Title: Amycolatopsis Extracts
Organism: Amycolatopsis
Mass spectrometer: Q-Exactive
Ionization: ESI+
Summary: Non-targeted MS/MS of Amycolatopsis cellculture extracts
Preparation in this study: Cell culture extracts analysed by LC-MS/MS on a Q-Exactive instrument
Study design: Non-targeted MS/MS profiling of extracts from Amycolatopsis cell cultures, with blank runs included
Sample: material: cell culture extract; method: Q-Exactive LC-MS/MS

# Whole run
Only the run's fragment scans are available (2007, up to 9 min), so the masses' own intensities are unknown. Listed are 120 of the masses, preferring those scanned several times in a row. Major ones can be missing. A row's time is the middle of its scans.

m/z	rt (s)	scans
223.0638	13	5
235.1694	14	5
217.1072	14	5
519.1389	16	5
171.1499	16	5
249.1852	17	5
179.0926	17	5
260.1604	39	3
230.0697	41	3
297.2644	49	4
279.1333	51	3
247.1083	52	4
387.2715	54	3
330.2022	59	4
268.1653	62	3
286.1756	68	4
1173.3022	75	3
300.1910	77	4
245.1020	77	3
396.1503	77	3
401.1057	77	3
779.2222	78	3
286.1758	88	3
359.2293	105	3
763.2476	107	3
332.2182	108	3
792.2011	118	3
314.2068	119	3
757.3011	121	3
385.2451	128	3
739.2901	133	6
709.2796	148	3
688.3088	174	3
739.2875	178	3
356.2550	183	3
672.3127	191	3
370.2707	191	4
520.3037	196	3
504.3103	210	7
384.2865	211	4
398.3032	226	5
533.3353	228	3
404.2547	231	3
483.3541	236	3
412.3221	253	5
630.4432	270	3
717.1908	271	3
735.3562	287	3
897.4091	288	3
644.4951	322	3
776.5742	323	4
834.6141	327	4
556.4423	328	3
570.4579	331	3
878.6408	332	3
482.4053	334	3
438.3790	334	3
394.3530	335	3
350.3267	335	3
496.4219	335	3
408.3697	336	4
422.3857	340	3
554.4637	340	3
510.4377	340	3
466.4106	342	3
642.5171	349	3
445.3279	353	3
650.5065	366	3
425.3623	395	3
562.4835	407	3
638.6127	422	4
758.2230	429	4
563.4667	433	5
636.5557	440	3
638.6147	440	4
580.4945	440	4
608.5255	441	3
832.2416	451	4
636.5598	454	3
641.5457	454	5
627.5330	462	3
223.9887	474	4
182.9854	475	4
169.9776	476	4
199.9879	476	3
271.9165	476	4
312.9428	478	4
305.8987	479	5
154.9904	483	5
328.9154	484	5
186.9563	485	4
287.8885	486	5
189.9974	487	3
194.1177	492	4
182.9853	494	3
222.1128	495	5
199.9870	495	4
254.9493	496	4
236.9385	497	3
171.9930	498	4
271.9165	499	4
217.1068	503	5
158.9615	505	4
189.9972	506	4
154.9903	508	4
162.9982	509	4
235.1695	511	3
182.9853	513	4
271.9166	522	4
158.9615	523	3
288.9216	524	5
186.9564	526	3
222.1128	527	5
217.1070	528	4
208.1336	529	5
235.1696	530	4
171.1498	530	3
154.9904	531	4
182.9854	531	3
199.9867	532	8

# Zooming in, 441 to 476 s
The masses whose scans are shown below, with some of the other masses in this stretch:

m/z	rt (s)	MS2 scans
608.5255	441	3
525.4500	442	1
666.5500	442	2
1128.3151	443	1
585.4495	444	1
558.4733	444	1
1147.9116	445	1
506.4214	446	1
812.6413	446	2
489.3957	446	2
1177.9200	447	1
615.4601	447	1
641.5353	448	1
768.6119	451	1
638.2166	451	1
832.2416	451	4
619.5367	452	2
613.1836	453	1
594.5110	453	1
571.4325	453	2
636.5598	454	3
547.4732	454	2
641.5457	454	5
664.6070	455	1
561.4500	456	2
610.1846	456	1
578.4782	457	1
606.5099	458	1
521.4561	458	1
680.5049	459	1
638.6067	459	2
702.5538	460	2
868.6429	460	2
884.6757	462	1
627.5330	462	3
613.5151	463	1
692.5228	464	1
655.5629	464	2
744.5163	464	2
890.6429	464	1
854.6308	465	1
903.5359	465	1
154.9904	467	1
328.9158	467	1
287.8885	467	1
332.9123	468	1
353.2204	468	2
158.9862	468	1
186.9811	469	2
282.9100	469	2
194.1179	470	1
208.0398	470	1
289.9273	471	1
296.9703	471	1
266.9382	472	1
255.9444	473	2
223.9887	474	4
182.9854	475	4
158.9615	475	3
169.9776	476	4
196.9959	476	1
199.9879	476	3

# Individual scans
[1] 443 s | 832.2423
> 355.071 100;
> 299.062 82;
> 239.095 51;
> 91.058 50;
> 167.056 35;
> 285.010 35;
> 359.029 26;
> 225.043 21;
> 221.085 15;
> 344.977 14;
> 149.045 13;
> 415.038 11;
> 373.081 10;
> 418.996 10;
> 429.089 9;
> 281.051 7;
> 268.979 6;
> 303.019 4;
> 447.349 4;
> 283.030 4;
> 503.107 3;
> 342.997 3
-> Likely siloxane background ion.

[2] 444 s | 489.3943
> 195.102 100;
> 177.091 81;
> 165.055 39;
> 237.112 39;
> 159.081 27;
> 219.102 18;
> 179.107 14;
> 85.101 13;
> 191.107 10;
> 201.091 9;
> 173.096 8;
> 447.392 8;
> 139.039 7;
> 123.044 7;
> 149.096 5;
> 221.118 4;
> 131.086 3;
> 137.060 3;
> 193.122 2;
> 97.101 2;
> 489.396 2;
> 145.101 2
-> The ion is C31H53O4+. This ion alone may not settle the call.
Assigned peaks:
85.101 = C6H13+
123.044 = C7H7O2+
139.039 = C7H7O3+
149.096 = C10H13O+
159.081 = C11H11O+
165.055 = C9H9O3+
173.096 = C12H13O+
177.091 = C11H13O2+
179.107 = C11H15O2+
191.107 = C12H15O2+
195.102 = C11H15O3+
201.091 = C13H13O2+
219.102 = C13H15O3+
221.118 = C13H17O3+
237.112 = C13H17O4+
489.396 = precursor

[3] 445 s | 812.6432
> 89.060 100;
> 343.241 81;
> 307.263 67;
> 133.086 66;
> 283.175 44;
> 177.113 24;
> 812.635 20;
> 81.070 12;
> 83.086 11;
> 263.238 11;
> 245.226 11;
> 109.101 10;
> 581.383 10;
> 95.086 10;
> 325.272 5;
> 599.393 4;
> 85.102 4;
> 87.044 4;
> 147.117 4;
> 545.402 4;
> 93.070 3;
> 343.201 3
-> Fragments with one fitting formula: 109.101 C8H13+, 95.086 C7H11+, 89.060 C4H9O2+, 83.086 C6H11+, 81.070 C6H9+. Often a marker: 89.060 (polyethylene glycol unit); isomers are possible.

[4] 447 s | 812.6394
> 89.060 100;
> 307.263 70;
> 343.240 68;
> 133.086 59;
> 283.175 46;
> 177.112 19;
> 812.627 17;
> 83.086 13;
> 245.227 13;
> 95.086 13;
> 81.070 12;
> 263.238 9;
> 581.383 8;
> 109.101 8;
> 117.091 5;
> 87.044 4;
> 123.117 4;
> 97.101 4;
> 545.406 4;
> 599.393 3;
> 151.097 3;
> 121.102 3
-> Fragments with one fitting formula: 133.086 C6H13O3+, 109.101 C8H13+, 95.086 C7H11+, 89.060 C4H9O2+, 83.086 C6H11+, 81.070 C6H9+. Often a marker: 133.086 (polyethylene glycol unit), 89.060 (polyethylene glycol unit); isomers are possible.

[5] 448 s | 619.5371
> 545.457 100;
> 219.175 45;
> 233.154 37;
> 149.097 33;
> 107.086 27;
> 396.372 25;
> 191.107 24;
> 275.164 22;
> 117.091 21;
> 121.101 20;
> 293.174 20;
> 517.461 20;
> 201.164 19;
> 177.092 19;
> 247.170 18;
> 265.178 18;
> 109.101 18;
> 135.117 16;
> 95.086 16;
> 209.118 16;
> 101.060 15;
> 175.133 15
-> Fragments with one fitting formula: 149.097 C10H13O+, 135.117 C10H15+, 121.101 C9H13+, 109.101 C8H13+, 107.086 C8H11+, 101.060 C5H9O2+, 95.086 C7H11+.

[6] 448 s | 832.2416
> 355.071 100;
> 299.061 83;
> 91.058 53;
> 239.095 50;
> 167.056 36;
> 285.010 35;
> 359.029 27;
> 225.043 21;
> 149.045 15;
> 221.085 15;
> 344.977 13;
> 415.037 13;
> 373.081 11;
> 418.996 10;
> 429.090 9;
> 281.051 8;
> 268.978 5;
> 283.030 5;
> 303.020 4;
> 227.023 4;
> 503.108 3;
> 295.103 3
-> Likely siloxane background ion.

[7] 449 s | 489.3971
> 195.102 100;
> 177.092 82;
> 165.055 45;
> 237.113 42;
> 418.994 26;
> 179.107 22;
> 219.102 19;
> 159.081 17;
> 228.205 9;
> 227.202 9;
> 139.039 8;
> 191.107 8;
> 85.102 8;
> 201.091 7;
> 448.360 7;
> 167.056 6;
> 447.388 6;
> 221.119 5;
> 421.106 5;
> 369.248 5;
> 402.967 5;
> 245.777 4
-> Candidate ion formulas, none certain: C28H57O4S+ 0.56. The first would be C28H56O4S as [M+H]+. If C28H57O4S+: assigned ions: 447.388 C26H55O3S+, 179.107 C11H15O2+, 85.102 C6H13+.

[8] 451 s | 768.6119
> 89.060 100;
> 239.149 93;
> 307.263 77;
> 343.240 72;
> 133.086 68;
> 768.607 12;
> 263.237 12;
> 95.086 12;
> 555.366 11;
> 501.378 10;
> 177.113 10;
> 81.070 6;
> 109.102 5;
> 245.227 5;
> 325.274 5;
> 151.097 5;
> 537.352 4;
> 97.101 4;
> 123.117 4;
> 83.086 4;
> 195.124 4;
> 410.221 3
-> Fragments with one fitting formula: 109.102 C8H13+, 95.086 C7H11+, 89.060 C4H9O2+, 81.070 C6H9+. Often a marker: 89.060 (polyethylene glycol unit); isomers are possible.

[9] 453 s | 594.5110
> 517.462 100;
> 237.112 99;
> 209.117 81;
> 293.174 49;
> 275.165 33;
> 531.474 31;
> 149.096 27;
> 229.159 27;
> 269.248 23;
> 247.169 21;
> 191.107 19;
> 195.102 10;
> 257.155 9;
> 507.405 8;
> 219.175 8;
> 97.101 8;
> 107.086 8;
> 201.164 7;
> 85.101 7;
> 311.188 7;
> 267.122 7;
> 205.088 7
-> Likely formula C36H64O5 ([M+NH4]+, ion C36H68NO5+).
Assigned peaks:
85.101 = C6H13+
97.101 = C7H13+
107.086 = C8H11+
149.096 = C10H13O+
191.107 = C12H15O2+
195.102 = C11H15O3+
201.164 = C15H21+
209.117 = C12H17O3+
219.175 = C15H23O+
229.159 = C16H21O+
237.112 = C13H17O4+
247.169 = C16H23O2+
257.155 = C17H21O2+
267.122 = C14H19O5+
269.248 = C17H33O2+
275.165 = C17H23O3+
293.174 = C17H25O4+
507.405 = C31H55O5+ (loss of C5H13N)
517.462 = C34H61O3+ (loss of C2H7NO2)

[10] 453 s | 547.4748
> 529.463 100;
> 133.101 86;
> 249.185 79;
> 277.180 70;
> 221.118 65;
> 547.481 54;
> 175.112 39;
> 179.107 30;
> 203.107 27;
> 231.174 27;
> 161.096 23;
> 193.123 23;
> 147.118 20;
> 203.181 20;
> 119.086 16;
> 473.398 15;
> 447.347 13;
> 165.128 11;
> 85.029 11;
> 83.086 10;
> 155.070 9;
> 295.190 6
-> Candidate ion formulas, none certain: C35H63O4+ 0.88. If C35H63O4+: peaks explained: 529.463 C35H61O3+, 473.398 C31H53O3+, 447.347 C28H47O4+, 295.190 C17H27O4+, 277.180 C17H25O3+, 249.185 C16H25O2+, 231.174 C16H23O+, 221.118 C13H17O3+, 203.181 C15H23+, 203.107 C13H15O2+, 193.123 C12H17O2+, 179.107 C11H15O2+, 175.112 C12H15O+, 165.128 C11H17O+, 161.096 C11H13O+, 155.070 C8H11O3+, 147.118 C11H15+, 133.101 C10H13+, 119.086 C9H11+, 85.029 C4H5O2+, 83.086 C6H11+. Precursor loses H2O to 529.463.

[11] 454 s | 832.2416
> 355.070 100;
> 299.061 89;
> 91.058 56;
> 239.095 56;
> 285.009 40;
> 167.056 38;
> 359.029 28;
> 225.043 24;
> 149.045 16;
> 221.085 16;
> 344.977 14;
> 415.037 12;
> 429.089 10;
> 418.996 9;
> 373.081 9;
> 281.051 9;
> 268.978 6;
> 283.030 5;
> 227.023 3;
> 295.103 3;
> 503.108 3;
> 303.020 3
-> Likely siloxane background ion.

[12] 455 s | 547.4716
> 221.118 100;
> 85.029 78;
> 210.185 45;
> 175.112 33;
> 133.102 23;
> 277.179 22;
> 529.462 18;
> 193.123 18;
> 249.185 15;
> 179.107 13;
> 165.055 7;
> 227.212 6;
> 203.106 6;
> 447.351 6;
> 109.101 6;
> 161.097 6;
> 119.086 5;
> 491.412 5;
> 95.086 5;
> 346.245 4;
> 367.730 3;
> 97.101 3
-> Ion formula probably C35H63O4+.
Assigned peaks:
85.029 = C4H5O2+
95.086 = C7H11+
109.101 = C8H13+
119.086 = C9H11+
133.102 = C10H13+
161.097 = C11H13O+
165.055 = C9H9O3+
175.112 = C12H15O+
179.107 = C11H15O2+
193.123 = C12H17O2+
203.106 = C13H15O2+
221.118 = C13H17O3+
249.185 = C16H25O2+
277.179 = C17H25O3+
491.412 = C31H55O4+ (loss of C4H8)
529.462 = C35H61O3+ (loss of H2O)

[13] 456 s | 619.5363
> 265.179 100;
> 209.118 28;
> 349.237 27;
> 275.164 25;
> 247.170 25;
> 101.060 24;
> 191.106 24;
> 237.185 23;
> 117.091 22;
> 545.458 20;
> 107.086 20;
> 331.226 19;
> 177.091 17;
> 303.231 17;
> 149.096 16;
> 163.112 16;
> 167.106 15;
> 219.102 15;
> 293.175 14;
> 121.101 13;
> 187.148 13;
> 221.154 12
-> Fragments with one fitting formula: 163.112 C11H15O+, 149.096 C10H13O+, 121.101 C9H13+, 107.086 C8H11+, 101.060 C5H9O2+.

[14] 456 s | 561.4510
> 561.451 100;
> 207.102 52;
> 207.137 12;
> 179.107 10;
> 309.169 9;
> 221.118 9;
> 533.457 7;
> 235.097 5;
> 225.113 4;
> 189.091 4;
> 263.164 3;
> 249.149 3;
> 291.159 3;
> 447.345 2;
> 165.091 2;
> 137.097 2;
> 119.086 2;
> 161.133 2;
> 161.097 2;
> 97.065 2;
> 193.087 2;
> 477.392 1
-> Ion formula probably C33H62NaO5+.
Assigned peaks:
137.097 = C9H13O+
165.091 = C10H13O2+
179.107 = C11H15O2+
189.091 = C12H13O2+
207.102 = C12H15O3+
207.137 = C13H19O2+
221.118 = C13H17O3+
225.113 = C12H17O4+
249.149 = C15H21O3+
263.164 = C16H23O3+
309.169 = C15H26NaO5+
447.345 = C26H48NaO4+
533.457 = C32H62NaO4+ (loss of CO)
561.451 = precursor

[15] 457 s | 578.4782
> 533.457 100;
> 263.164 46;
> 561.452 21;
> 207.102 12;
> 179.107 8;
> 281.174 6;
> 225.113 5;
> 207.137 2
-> Likely formula C35H60O5 ([M+NH4]+, ion C35H64NO5+).
Assigned peaks:
179.107 = C11H15O2+
207.102 = C12H15O3+
225.113 = C12H17O4+
263.164 = C16H23O3+
281.174 = C16H25O4+
533.457 = C34H61O4+ (loss of CH3NO)
561.452 = C35H61O5+ (loss of NH3)

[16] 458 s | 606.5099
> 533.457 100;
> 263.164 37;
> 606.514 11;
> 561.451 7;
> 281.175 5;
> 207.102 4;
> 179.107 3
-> Ion formula probably C37H68NO5+.
Assigned peaks:
207.102 = C12H15O3+
263.164 = C16H23O3+
281.175 = C16H25O4+
533.457 = C34H61O4+ (loss of C3H7NO)
561.451 = C35H61O5+ (loss of C2H7N)
606.514 = precursor

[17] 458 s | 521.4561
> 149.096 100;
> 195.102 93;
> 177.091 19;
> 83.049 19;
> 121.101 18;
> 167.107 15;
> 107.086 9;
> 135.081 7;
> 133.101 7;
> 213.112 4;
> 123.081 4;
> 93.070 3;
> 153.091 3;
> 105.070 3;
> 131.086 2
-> Ion formula probably C33H61O4+.
Assigned peaks:
83.049 = C5H7O+
107.086 = C8H11+
121.101 = C9H13+
133.101 = C10H13+
135.081 = C9H11O+
149.096 = C10H13O+
167.107 = C10H15O2+
177.091 = C11H13O2+
195.102 = C11H15O3+

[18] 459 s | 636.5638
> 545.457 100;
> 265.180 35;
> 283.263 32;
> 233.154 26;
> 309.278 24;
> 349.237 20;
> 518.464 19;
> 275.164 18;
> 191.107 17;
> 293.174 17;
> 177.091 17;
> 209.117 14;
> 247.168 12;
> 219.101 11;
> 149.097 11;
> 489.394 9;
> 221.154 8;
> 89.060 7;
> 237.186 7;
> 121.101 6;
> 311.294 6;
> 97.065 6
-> Fragments with one fitting formula: 149.097 C10H13O+, 121.101 C9H13+, 89.060 C4H9O2+.

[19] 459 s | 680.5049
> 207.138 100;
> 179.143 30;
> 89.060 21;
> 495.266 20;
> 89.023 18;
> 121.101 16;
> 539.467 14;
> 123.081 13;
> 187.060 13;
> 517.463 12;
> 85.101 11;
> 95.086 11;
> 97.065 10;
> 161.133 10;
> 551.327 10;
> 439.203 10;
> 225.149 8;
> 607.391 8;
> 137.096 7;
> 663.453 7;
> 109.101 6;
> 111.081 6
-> Candidate ion formulas, none certain: C46H66NO3+ 0.11. Fragments with one fitting formula: 161.133 C12H17+, 121.101 C9H13+, 109.101 C8H13+, 95.086 C7H11+, 89.060 C4H9O2+, 89.023 C3H5O3+, 85.101 C6H13+. Often a marker: 89.060 (polyethylene glycol unit); isomers are possible.

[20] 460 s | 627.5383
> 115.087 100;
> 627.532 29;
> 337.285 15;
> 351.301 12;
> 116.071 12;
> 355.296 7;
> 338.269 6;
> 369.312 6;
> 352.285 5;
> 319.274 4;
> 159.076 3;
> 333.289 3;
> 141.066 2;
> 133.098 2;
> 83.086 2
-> Fragments with one fitting formula: 116.071 C5H10NO2+, 115.087 C5H11N2O+.

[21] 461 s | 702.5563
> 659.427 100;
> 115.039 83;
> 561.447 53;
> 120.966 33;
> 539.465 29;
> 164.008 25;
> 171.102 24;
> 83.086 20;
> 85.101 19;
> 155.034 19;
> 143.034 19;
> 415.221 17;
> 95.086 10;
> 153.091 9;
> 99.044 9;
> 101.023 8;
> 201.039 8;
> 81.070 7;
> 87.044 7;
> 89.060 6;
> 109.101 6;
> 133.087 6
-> Fragments with one fitting formula: 133.087 C6H13O3+, 115.039 C5H7O3+, 109.101 C8H13+, 101.023 C4H5O3+, 95.086 C7H11+, 89.060 C4H9O2+, 87.044 C4H7O2+, 85.101 C6H13+, 83.086 C6H11+, 81.070 C6H9+.

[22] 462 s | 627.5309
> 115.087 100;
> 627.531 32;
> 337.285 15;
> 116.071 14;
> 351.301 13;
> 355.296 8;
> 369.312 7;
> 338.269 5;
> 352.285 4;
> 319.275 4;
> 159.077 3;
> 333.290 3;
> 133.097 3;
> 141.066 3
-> Likely formula C36H70N2O6 ([M+H]+, ion C36H71N2O6+).
Assigned peaks:
115.087 = C5H11N2O+
116.071 = C5H10NO2+
319.275 = C20H35N2O+
337.285 = C20H37N2O2+
338.269 = C20H36NO3+
351.301 = C21H39N2O2+
352.285 = C21H38NO3+
355.296 = C20H39N2O3+
369.312 = C21H41N2O3+
627.531 = precursor

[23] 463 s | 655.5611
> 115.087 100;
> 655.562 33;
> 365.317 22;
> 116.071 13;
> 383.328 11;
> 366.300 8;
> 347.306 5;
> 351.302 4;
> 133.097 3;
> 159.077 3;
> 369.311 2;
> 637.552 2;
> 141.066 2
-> Likely formula C38H74N2O6 ([M+H]+, ion C38H75N2O6+).
Chance of each structure for C38H74N2O6 [M+H]+:
CC(C)CCCCCCCCCCCC(CC(=O)NC(CCCN)C(=O)O)OC(=O)CC(O)CCCCCCCCCCC(C)C (in silico): 0.09
CC(C)CCCCCCCCCCCC(O)CC(=O)NC(CCCNC(=O)CC(O)CCCCCCCCCCC(C)C)C(=O)O (in silico): 0.03
none of these: 0.88
Assigned peaks:
115.087 = C5H11N2O+
116.071 = C5H10NO2+
347.306 = C22H39N2O+
351.302 = C21H39N2O2+
365.317 = C22H41N2O2+
366.300 = C22H40NO3+
383.328 = C22H43N2O3+
655.562 = precursor

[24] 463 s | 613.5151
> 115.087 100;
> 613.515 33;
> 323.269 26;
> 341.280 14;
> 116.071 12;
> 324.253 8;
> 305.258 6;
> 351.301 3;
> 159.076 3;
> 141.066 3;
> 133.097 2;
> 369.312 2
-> Likely formula C35H68N2O6 ([M+H]+, ion C35H69N2O6+). Likely class: Carboxylic acids and derivatives.
Chance of each structure for C35H68N2O6 [M+H]+:
CCCCCCCCCCCCCC(O)CC(=O)OC(CCCCCCCCCCC)CC(=O)NC(CCCN)C(=O)O (in silico): 0.20
none of these: 0.80
Assigned peaks:
115.087 = C5H11N2O+
116.071 = C5H10NO2+
305.258 = C19H33N2O+
323.269 = C19H35N2O2+
324.253 = C19H34NO3+
341.280 = C19H37N2O3+
613.515 = precursor

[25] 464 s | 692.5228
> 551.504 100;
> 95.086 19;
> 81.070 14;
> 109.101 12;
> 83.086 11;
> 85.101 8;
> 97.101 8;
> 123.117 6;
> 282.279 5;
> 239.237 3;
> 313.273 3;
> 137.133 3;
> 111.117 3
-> Lipid: PE 32:0 (C37H74NO8P, [M+H]+).
Assigned peaks:
81.070 = C6H9+
83.086 = C6H11+
85.101 = C6H13+
95.086 = C7H11+
97.101 = C7H13+
109.101 = C8H13+
123.117 = C9H15+
282.279 = C18H36NO+
551.504 = C35H67O4+

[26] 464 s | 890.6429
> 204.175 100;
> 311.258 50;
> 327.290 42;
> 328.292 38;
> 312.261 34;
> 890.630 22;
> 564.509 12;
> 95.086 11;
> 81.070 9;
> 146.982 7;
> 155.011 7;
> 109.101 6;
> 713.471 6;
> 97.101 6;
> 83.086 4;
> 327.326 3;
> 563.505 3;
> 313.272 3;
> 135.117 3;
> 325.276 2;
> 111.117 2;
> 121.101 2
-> Fragments with one fitting formula: 109.101 C8H13+, 97.101 C7H13+, 95.086 C7H11+, 81.070 C6H9+.

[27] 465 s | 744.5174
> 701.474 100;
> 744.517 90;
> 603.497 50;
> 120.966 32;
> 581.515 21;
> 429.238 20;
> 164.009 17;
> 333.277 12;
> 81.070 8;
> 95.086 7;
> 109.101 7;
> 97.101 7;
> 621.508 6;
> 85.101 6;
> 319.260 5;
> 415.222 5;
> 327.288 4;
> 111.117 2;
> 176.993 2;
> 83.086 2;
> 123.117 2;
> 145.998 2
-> A weak lead: PE 33:0;O, C38H76NO9P, [M+Na]+.
Assigned peaks:
81.070 = C6H9+
85.101 = C6H13+
95.086 = C7H11+
97.101 = C7H13+
109.101 = C8H13+
164.009 = C2H8NNaO4P+
319.260 = C19H36NaO2+
333.277 = C20H38NaO2+
415.222 = C19H37NaO6P+
429.238 = C20H39NaO6P+
603.497 = C36H68NaO5+
621.508 = C36H70NaO6+
701.474 = C36H71NaO9P+ (loss of C2H5N)
744.517 = precursor

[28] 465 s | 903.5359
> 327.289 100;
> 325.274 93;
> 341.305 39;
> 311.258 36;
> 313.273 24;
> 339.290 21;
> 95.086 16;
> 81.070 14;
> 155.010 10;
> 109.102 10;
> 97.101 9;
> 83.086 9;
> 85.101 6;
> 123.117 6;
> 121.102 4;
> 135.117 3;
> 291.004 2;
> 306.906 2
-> Fragments with one fitting formula: 123.117 C9H15+, 109.102 C8H13+, 97.101 C7H13+, 95.086 C7H11+, 85.101 C6H13+, 83.086 C6H11+, 81.070 C6H9+.

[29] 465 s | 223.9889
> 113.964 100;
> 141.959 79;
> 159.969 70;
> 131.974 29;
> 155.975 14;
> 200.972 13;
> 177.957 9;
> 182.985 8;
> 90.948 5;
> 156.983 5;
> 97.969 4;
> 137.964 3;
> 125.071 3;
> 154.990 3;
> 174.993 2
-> Likely inorganic or metal-containing ion.

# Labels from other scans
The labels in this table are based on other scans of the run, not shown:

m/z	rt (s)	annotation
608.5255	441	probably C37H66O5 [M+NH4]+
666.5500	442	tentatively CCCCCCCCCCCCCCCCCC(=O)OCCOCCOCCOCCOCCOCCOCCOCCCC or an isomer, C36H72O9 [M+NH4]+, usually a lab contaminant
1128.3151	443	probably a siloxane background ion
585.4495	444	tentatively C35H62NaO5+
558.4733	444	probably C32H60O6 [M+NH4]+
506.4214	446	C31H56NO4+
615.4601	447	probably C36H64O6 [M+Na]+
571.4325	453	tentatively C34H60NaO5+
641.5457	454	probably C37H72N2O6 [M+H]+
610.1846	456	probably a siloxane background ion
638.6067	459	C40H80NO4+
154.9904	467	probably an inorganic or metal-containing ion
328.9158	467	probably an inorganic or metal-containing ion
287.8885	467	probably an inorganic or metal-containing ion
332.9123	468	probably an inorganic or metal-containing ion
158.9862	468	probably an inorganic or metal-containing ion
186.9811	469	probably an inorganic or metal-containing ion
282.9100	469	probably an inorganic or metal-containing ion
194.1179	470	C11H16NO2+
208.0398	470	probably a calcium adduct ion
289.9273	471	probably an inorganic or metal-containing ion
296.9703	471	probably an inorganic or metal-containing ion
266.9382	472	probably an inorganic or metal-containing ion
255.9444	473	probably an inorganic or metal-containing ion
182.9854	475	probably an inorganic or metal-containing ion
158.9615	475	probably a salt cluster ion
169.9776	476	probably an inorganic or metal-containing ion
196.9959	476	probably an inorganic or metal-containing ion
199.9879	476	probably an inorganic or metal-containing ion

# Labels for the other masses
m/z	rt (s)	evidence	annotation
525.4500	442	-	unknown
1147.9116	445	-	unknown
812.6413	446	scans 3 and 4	unknown
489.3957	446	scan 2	probably C31H53O4+
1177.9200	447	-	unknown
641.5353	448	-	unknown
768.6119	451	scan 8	unknown
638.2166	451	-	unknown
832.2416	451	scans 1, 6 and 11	probably a siloxane background ion
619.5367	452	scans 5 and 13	unknown
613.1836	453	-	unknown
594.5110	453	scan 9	probably C36H64O5 [M+NH4]+
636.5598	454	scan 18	unknown
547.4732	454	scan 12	tentatively C35H63O4+
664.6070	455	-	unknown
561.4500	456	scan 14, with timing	tentatively C33H62NaO5+, though it may just be [M+H]+ of the molecule that gives 578.4782 (C35H60O5)
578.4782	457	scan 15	probably C35H60O5 [M+NH4]+
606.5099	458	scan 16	tentatively C37H68NO5+
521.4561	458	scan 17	tentatively C33H61O4+
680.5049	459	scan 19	unknown
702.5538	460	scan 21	unknown
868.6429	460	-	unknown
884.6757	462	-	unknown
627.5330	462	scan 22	probably C36H70N2O6 [M+H]+
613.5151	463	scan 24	probably C35H68N2O6 [M+H]+
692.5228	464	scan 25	PE 32:0, C37H74NO8P [M+H]+
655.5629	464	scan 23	probably C38H74N2O6 [M+H]+
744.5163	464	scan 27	tentatively PE 33:0;O, C38H76NO9P [M+Na]+
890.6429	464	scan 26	unknown
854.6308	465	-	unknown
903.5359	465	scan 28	unknown
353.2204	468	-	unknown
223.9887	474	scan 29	probably an inorganic or metal-containing ion